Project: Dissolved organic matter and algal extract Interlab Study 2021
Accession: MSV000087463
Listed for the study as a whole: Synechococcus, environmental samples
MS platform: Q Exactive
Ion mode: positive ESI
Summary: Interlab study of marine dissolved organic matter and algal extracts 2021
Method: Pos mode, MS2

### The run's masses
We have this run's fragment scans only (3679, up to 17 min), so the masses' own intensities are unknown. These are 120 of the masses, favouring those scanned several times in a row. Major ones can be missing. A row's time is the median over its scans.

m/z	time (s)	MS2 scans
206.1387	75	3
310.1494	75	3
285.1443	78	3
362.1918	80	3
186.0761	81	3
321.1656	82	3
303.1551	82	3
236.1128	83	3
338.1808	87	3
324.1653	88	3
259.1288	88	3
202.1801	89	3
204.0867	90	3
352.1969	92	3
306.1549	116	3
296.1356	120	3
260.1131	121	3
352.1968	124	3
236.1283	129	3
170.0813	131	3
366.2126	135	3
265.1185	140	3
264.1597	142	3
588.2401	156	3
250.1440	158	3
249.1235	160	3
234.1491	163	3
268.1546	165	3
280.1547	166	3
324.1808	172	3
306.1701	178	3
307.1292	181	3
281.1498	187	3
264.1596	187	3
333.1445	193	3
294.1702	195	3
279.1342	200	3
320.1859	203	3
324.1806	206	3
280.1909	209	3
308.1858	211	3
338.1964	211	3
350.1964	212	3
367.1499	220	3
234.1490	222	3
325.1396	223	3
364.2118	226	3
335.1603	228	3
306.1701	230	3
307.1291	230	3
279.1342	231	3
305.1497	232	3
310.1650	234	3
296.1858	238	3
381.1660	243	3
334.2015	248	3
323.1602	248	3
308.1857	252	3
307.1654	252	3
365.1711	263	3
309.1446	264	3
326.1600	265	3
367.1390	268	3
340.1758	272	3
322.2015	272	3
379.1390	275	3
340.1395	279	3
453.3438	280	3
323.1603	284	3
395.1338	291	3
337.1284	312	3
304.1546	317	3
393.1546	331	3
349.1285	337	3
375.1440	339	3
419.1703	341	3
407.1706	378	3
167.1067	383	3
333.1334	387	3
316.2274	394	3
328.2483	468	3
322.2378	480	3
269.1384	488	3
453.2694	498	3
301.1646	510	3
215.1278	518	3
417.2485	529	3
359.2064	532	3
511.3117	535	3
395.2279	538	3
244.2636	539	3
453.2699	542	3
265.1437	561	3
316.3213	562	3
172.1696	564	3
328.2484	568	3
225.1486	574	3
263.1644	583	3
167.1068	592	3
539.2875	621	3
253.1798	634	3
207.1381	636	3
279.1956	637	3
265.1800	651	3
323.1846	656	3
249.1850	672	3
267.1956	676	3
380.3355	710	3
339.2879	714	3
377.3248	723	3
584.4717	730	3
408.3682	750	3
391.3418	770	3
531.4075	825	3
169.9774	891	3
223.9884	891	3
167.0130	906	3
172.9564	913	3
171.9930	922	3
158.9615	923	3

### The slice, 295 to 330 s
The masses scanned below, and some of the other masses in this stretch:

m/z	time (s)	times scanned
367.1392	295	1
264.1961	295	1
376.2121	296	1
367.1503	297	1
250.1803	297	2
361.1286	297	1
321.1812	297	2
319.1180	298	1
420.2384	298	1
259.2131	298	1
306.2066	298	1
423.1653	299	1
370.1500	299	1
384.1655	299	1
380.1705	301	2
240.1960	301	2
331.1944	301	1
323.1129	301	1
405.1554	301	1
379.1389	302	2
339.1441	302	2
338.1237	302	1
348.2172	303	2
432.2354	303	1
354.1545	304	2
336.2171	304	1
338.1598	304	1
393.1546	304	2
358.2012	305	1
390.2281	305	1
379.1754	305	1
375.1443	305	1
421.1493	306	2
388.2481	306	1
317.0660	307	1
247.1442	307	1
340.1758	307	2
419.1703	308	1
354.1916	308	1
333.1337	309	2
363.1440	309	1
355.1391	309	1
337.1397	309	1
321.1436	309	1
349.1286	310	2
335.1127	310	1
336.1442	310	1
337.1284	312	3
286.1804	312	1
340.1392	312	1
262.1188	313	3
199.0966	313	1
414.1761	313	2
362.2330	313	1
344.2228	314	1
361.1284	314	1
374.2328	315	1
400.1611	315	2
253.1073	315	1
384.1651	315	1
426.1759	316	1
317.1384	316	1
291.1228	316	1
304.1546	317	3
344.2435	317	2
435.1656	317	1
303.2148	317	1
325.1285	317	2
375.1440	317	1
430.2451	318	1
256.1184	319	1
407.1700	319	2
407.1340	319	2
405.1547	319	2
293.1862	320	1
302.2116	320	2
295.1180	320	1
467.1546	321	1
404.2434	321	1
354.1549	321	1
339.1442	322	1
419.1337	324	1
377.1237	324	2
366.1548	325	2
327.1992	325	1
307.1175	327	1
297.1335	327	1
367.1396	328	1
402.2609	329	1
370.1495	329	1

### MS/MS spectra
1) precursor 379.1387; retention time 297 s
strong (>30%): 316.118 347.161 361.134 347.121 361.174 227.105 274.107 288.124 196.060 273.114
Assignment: Unassigned.

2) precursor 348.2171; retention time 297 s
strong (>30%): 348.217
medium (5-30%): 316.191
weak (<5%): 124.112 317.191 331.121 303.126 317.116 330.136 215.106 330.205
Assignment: Ion C20H30NO4+, likely [M+H]+ of C20H29NO4; structure open.
Peaks:
124.112 = C8H14N+
316.191 = C19H26NO3+
348.217 = C20H30NO4+ precursor

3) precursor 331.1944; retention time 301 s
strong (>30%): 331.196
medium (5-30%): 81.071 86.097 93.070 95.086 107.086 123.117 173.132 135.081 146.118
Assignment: By mass alone: 173.132 C13H17+, 123.117 C9H15+, 107.086 C8H11+, 95.086 C7H11+, 93.070 C7H9+, 86.097 C5H12N+, 81.071 C6H9+. Commonly read as 86.097 (leucine or isoleucine immonium), though other structures fit.

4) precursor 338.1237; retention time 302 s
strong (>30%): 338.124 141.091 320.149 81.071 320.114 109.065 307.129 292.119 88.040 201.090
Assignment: The ion is C16H20NO7+.
Peaks:
81.071 = C6H9+
88.040 = C3H6NO2+
109.065 = C7H9O+
141.091 = C8H13O2+
292.119 = C15H18NO5+
320.114 = C16H18NO6+
338.124 = C16H20NO7+ precursor

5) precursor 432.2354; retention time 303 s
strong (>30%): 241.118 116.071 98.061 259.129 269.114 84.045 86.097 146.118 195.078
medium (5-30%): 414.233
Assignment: By mass alone: 116.071 C5H10NO2+, 98.061 C5H8NO+, 86.097 C5H12N+, 84.045 C4H6NO+. Commonly read as 86.097 (leucine or isoleucine immonium), 84.045 (glutamate or glutamine fragment), though other structures fit.

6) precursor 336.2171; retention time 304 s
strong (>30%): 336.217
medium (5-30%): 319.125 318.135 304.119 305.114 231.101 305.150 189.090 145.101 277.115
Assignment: Tentative composition C19H30NO4+.

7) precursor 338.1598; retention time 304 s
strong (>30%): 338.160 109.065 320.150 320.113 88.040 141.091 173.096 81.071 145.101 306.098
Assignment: The ion is C17H24NO6+.
Peaks:
81.071 = C6H9+
88.040 = C3H6NO2+
109.065 = C7H9O+
141.091 = C8H13O2+
145.101 = C11H13+
173.096 = C12H13O+
320.150 = C17H22NO5+
338.160 = C17H24NO6+ precursor

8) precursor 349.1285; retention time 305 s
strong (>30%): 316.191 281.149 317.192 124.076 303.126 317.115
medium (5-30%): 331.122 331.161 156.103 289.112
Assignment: By mass alone: 156.103 C8H14NO2+, 124.076 C7H10NO+.

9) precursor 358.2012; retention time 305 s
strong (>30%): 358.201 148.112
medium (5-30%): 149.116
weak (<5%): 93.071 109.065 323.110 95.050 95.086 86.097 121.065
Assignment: Tentative composition C21H28NO4+.
Peaks:
86.097 = C5H12N+
93.071 = C7H9+
95.050 = C6H7O+
95.086 = C7H11+
109.065 = C7H9O+
121.065 = C8H9O+
148.112 = C10H14N+
358.201 = C21H28NO4+ precursor

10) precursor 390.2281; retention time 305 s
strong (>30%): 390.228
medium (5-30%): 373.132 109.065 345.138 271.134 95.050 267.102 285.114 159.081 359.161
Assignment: Tentative composition C22H32NO5+. This scan alone may not settle the call.
Peaks:
95.050 = C6H7O+
109.065 = C7H9O+
159.081 = C11H11O+
271.134 = C17H19O3+
390.228 = C22H32NO5+ precursor

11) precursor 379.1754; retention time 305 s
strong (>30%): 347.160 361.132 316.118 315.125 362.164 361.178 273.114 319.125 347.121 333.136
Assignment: Ion C20H27O7+, likely [M+H]+ of C20H26O7; structure open.

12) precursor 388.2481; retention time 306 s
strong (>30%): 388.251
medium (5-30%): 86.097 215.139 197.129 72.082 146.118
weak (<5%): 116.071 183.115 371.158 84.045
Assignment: By mass alone: 146.118 C7H16NO2+, 116.071 C5H10NO2+, 86.097 C5H12N+, 84.045 C4H6NO+, 72.082 C4H10N+. Commonly read as 86.097 (leucine or isoleucine immonium), 84.045 (glutamate or glutamine fragment), though other structures fit.

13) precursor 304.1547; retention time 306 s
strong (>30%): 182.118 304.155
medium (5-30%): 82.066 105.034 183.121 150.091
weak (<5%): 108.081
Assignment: [M+H]+, C17H21NO4, COC(=O)C1C(OC(=O)c2ccccc2)CC2CCC1N2C, Cocaine [level 2].
Peaks:
82.066 = C5H8N+
105.034 = C7H5O+ benzoyl
108.081 = C7H10N+
150.091 = C9H12NO+
182.118 = C10H16NO2+
304.155 = C17H22NO4+ precursor

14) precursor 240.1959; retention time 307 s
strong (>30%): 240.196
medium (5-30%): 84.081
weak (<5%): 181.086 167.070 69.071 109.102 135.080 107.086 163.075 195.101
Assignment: The ion is C14H26NO2+.
Peaks:
69.071 = C5H9+
84.081 = C5H10N+
107.086 = C8H11+
109.102 = C8H13+
240.196 = C14H26NO2+ precursor

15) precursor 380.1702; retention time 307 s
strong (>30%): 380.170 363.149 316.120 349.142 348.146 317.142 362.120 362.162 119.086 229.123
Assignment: The ion is C19H26NO7+.
Peaks:
119.086 = C9H11+
229.123 = C15H17O2+
316.120 = C17H18NO5+
348.146 = C18H22NO6+
362.162 = C19H24NO6+
380.170 = C19H26NO7+ precursor

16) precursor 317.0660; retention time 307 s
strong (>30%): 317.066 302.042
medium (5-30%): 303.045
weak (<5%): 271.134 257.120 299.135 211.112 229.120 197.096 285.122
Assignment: Tentative composition C16H13O7+. Likely class: Flavonoids.
Peaks:
302.042 = C15H10O7+•
317.066 = C16H13O7+ precursor

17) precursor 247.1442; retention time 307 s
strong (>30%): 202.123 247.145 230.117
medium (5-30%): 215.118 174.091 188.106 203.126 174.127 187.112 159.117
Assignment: The ion is C14H19N2O2+.
Peaks:
159.117 = C12H15+
174.091 = C11H12NO+
174.127 = C12H16N+
187.112 = C13H15O+
202.123 = C13H16NO+
215.118 = C13H15N2O+
247.145 = C14H19N2O2+ precursor

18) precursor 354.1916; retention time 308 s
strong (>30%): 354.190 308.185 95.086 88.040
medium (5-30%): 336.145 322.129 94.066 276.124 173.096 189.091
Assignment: The ion is C18H28NO6+.
Peaks:
88.040 = C3H6NO2+
94.066 = C6H8N+
95.086 = C7H11+
173.096 = C12H13O+
189.091 = C12H13O2+
276.124 = C15H18NO4+
308.185 = C17H26NO4+
354.190 = C18H28NO6+ precursor

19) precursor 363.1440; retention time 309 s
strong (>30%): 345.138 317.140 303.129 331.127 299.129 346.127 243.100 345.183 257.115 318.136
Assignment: Ion C19H23O7+, likely [M+H]+ of C19H22O7; structure open.
Peaks:
299.129 = C18H19O4+
317.140 = C18H21O5+
Candidates for C19H22O7 [M+H]+, with the chance of each:
Shinjulactone B, CC1=CC(=O)OC1C1(C)CC2OC(=O)CC3C(C)C(=O)C(O)=C1C23CO (13%)
Nagilactone C, CC(C)c1oc(=O)cc2c1C(O)C1OC(=O)C3(C)C(O)C4OC4C2(C)C13 (9%)
not listed (78%)

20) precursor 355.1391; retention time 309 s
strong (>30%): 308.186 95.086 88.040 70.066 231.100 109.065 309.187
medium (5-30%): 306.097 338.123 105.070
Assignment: By mass alone: 109.065 C7H9O+, 105.070 C8H9+, 95.086 C7H11+, 88.040 C3H6NO2+, 70.066 C4H8N+. Commonly read as 70.066 (proline immonium), though other structures fit.

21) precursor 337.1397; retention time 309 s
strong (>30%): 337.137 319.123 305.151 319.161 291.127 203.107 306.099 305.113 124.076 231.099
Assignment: Tentative composition C16H21N2O6+. The call may need more than this one scan.
Peaks:
124.076 = C7H10NO+
203.107 = C13H15O2+
231.099 = C9H15N2O5+
306.099 = C15H16NO6+
337.137 = C16H21N2O6+ precursor

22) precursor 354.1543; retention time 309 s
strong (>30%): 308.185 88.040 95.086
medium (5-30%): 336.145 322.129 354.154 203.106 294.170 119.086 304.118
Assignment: The ion is C17H24NO7+.
Peaks:
88.040 = C3H6NO2+
95.086 = C7H11+
119.086 = C9H11+
203.106 = C13H15O2+
304.118 = C16H18NO5+
322.129 = C16H20NO6+
336.145 = C17H22NO6+
354.154 = C17H24NO7+ precursor

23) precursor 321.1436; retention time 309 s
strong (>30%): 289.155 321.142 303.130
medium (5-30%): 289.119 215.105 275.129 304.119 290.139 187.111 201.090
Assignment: Losses from the precursor: NH3 to 304.119, CH4O to 289.119.

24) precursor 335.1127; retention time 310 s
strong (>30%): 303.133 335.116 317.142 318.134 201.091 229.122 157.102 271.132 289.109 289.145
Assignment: Tentative composition C17H19O7+. Another ion of the same compound would help confirm this.

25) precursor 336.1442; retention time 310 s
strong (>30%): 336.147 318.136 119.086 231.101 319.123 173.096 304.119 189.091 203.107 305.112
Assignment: The ion is C17H22NO6+.
Peaks:
119.086 = C9H11+
173.096 = C12H13O+
189.091 = C12H13O2+
203.107 = C13H15O2+
304.119 = C16H18NO5+
318.136 = C17H20NO5+
336.147 = C17H22NO6+ precursor

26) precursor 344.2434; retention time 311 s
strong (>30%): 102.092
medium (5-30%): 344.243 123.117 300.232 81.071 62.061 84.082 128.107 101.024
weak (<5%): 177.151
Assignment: Ion C18H34NO5+, likely [M+H]+ of C18H33NO5; structure open.
Peaks:
62.061 = C2H8NO+
81.071 = C6H9+
84.082 = C5H10N+
101.024 = C4H5O3+
102.092 = C5H12NO+
123.117 = C9H15+
128.107 = C7H14NO+
344.243 = C18H34NO5+ precursor

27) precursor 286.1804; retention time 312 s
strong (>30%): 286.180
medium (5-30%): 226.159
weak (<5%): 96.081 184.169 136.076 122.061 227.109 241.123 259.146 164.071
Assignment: The ion is C18H24NO2+.
Peaks:
96.081 = C6H10N+
122.061 = C7H8NO+
136.076 = C8H10NO+
164.071 = C9H10NO2+
226.159 = C16H20N+
241.123 = C16H17O2+
286.180 = C18H24NO2+ precursor

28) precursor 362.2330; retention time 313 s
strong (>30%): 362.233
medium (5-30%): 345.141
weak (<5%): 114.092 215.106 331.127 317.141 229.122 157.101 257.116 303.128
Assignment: Tentative composition C21H32NO4+. This scan alone may not settle the call.

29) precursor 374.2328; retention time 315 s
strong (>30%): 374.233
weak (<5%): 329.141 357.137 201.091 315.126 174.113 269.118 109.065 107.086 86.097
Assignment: Tentative composition C22H32NO4+. This scan alone may not settle the call.
Peaks:
86.097 = C5H12N+
107.086 = C8H11+
109.065 = C7H9O+
174.113 = C8H16NO3+
201.091 = C13H13O2+
374.233 = C22H32NO4+ precursor
Candidates, with the chance of each:
vamorolone, CC1CC2C3CCC4=CC(=O)C=CC4(C)C3=CCC2(C)C1(O)C(=O)CO as [M+NH4]+ (13%)
CC12CC(O)C3C(CCC4=CC(=O)CCC43C)C1CCC2=C(CO)NC=O as [M+H]+ (5%)
not listed (82%)

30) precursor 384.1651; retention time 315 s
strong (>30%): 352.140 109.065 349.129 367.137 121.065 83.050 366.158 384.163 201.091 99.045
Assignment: The ion is C18H26NO8+.
Peaks:
83.050 = C5H7O+
99.045 = C5H7O2+
109.065 = C7H9O+
121.065 = C8H9O+
201.091 = C13H13O2+
349.129 = C18H21O7+
352.140 = C17H22NO7+
384.163 = C18H26NO8+ precursor

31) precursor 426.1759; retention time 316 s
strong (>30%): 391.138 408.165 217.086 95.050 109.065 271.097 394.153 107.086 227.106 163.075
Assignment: The ion is C20H28NO9+.
Peaks:
95.050 = C6H7O+
107.086 = C8H11+
109.065 = C7H9O+
163.075 = C10H11O2+

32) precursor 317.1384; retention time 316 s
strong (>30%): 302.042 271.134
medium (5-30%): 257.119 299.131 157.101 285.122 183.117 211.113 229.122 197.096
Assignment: Losses from the precursor: CH2O2 to 271.134, C2H4O2 to 257.119. By mass alone: 157.101 C12H13+.

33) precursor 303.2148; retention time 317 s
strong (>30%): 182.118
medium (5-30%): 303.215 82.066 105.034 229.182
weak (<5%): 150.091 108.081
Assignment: Tentative composition C19H28NO2+. What was isolated is the M+1 isotope of that ion.

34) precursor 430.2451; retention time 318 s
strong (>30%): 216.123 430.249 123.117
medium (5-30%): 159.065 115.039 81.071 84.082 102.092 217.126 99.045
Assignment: Likely COC(=O)CCC(=O)OCCN1C(C)(C)CC(OC(=O)CCC(=O)OC)CC1(C)C (C21H35NO8, [M+H]+).
Peaks:
81.071 = C6H9+
84.082 = C5H10N+ tetrahydropyridinium (piperidine type)
99.045 = C5H7O2+
102.092 = C5H12NO+
115.039 = C5H7O3+
123.117 = C9H15+
159.065 = C7H11O4+
216.123 = C10H18NO4+
430.249 = C21H36NO8+ precursor
Candidates for C21H35NO8 [M+H]+, with the chance of each:
COC(=O)CCC(=O)OCCN1C(C)(C)CC(OC(=O)CCC(=O)OC)CC1(C)C (75%)
not listed (25%)

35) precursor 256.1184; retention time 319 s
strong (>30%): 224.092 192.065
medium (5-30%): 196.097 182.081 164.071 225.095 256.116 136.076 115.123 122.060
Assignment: Reads as calcium adduct ion (CaC9H23NO3Na+).

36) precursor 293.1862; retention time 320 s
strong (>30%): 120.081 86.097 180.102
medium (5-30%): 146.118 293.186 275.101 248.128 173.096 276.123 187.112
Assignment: Tentatively COC(=O)C(Cc1ccccc1)NC(=O)C(N)CC(C)C or a related isomer (C16H24N2O3, [M+H]+). Likely class: Carboxylic acids and derivatives.
Peaks:
86.097 = C5H12N+
120.081 = C8H10N+
146.118 = C7H16NO2+
173.096 = C12H13O+
180.102 = C10H14NO2+
187.112 = C13H15O+
248.128 = C14H18NO3+
293.186 = C16H25N2O3+ precursor
Candidates for C16H24N2O3 [M+H]+, with the chance of each:
COC(=O)C(Cc1ccccc1)NC(=O)C(N)CC(C)C (39%)
not listed (61%)

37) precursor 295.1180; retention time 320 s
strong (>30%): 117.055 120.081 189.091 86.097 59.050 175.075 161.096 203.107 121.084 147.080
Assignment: By mass alone: 120.081 C8H10N+, 117.055 C5H9O3+, 86.097 C5H12N+. Commonly read as 120.081 (phenylalanine immonium), 86.097 (leucine or isoleucine immonium), though other structures fit.

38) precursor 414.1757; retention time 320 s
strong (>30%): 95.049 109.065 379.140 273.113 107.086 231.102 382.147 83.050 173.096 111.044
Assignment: The ion is C19H28NO9+.
Peaks:
83.050 = C5H7O+
95.049 = C6H7O+
107.086 = C8H11+
109.065 = C7H9O+
111.044 = C6H7O2+
173.096 = C12H13O+
231.102 = C14H15O3+
273.113 = C16H17O4+
379.140 = C19H23O8+

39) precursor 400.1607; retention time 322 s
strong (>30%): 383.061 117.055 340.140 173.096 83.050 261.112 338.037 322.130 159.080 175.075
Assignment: The ion is C18H26NO9+.
Peaks:
83.050 = C5H7O+
117.055 = C5H9O3+
159.080 = C11H11O+
173.096 = C12H13O+
175.075 = C11H11O2+
261.112 = C15H17O4+
322.130 = C16H20NO6+
340.140 = C16H22NO7+

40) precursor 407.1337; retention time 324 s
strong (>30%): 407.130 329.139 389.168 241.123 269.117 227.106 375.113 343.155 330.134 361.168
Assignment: Ion C20H23O9+, likely [M+H]+ of C20H22O9; structure open.
Peaks:
227.106 = C15H15O2+
241.123 = C16H17O2+
269.117 = C17H17O3+
329.139 = C19H21O5+
407.130 = C20H23O9+ precursor

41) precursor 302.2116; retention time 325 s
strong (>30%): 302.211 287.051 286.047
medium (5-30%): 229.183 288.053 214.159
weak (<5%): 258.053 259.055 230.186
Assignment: The ion is C19H28NO2+. This scan alone may not settle the call.

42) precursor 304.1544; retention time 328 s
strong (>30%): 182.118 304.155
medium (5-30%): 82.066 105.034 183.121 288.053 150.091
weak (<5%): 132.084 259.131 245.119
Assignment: Ion C17H22NO4+, likely [M+H]+ of C17H21NO4; structure open. Likely class: Benzene and substituted derivatives.
Peaks:
82.066 = C5H8N+
105.034 = C7H5O+
150.091 = C9H12NO+
182.118 = C10H16NO2+
304.155 = C17H22NO4+ precursor

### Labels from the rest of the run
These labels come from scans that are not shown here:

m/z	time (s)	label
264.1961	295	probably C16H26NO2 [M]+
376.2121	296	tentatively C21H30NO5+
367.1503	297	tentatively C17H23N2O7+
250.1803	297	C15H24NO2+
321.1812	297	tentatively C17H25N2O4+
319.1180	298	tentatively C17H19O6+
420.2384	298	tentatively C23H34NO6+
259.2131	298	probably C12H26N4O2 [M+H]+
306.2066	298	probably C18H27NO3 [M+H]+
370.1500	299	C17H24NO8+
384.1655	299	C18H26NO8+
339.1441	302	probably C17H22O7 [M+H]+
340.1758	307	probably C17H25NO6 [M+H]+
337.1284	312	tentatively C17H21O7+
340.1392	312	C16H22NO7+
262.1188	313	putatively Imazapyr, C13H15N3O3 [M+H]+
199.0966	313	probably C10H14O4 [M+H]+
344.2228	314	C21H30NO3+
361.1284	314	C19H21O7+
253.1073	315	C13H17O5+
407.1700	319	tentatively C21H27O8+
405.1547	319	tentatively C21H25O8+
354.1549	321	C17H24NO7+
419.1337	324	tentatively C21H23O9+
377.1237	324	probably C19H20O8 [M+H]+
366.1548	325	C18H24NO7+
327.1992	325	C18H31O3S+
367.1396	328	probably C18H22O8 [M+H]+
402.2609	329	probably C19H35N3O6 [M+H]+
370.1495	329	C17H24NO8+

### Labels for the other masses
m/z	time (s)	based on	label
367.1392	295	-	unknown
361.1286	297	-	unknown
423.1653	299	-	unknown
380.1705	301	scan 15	C19H26NO7+
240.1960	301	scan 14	C14H26NO2+
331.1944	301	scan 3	unknown
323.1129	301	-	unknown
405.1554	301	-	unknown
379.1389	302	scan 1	unknown
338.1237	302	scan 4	C16H20NO7+
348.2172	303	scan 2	probably C20H29NO4 [M+H]+
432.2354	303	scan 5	unknown
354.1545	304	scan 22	C17H24NO7+
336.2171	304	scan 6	tentatively C19H30NO4+
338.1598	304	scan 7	C17H24NO6+
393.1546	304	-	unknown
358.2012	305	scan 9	tentatively C21H28NO4+
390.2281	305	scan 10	tentatively C22H32NO5+
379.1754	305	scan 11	probably C20H26O7 [M+H]+
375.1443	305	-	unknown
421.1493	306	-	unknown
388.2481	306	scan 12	unknown
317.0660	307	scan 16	tentatively C16H13O7+
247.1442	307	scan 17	C14H19N2O2+
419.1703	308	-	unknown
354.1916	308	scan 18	C18H28NO6+
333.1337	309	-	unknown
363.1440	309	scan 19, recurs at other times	probably C19H22O7 [M+H]+ (perhaps background, or a peak's tail)
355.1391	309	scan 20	unknown
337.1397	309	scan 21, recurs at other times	tentatively C16H21N2O6+ (perhaps background, or a peak's tail)
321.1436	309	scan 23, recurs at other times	unknown (perhaps background, or a peak's tail)
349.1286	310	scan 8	unknown
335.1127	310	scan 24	tentatively C17H19O7+
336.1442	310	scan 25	C17H22NO6+
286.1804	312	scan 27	C18H24NO2+
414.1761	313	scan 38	C19H28NO9+
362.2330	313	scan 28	tentatively C21H32NO4+
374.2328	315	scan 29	tentatively C22H32NO4+
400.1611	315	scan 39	C18H26NO9+
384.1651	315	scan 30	C18H26NO8+
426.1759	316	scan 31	C20H28NO9+
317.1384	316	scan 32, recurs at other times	unknown (perhaps background, or a peak's tail)
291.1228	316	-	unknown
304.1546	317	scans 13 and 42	putatively Cocaine, C17H21NO4 [M+H]+
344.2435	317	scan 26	probably C18H33NO5 [M+H]+
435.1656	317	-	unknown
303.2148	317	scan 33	perhaps an isotope peak of C19H28NO2+
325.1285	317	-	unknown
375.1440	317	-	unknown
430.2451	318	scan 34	likely COC(=O)CCC(=O)OCCN1C(C)(C)CC(OC(=O)CCC(=O)OC)CC1(C)C, C21H35NO8 [M+H]+, usually a lab contaminant
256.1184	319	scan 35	probably a calcium adduct ion
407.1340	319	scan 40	probably C20H22O9 [M+H]+
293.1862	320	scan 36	tentatively COC(=O)C(Cc1ccccc1)NC(=O)C(N)CC(C)C or an isomer, C16H24N2O3 [M+H]+
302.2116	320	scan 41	probably C19H28NO2+
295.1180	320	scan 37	unknown
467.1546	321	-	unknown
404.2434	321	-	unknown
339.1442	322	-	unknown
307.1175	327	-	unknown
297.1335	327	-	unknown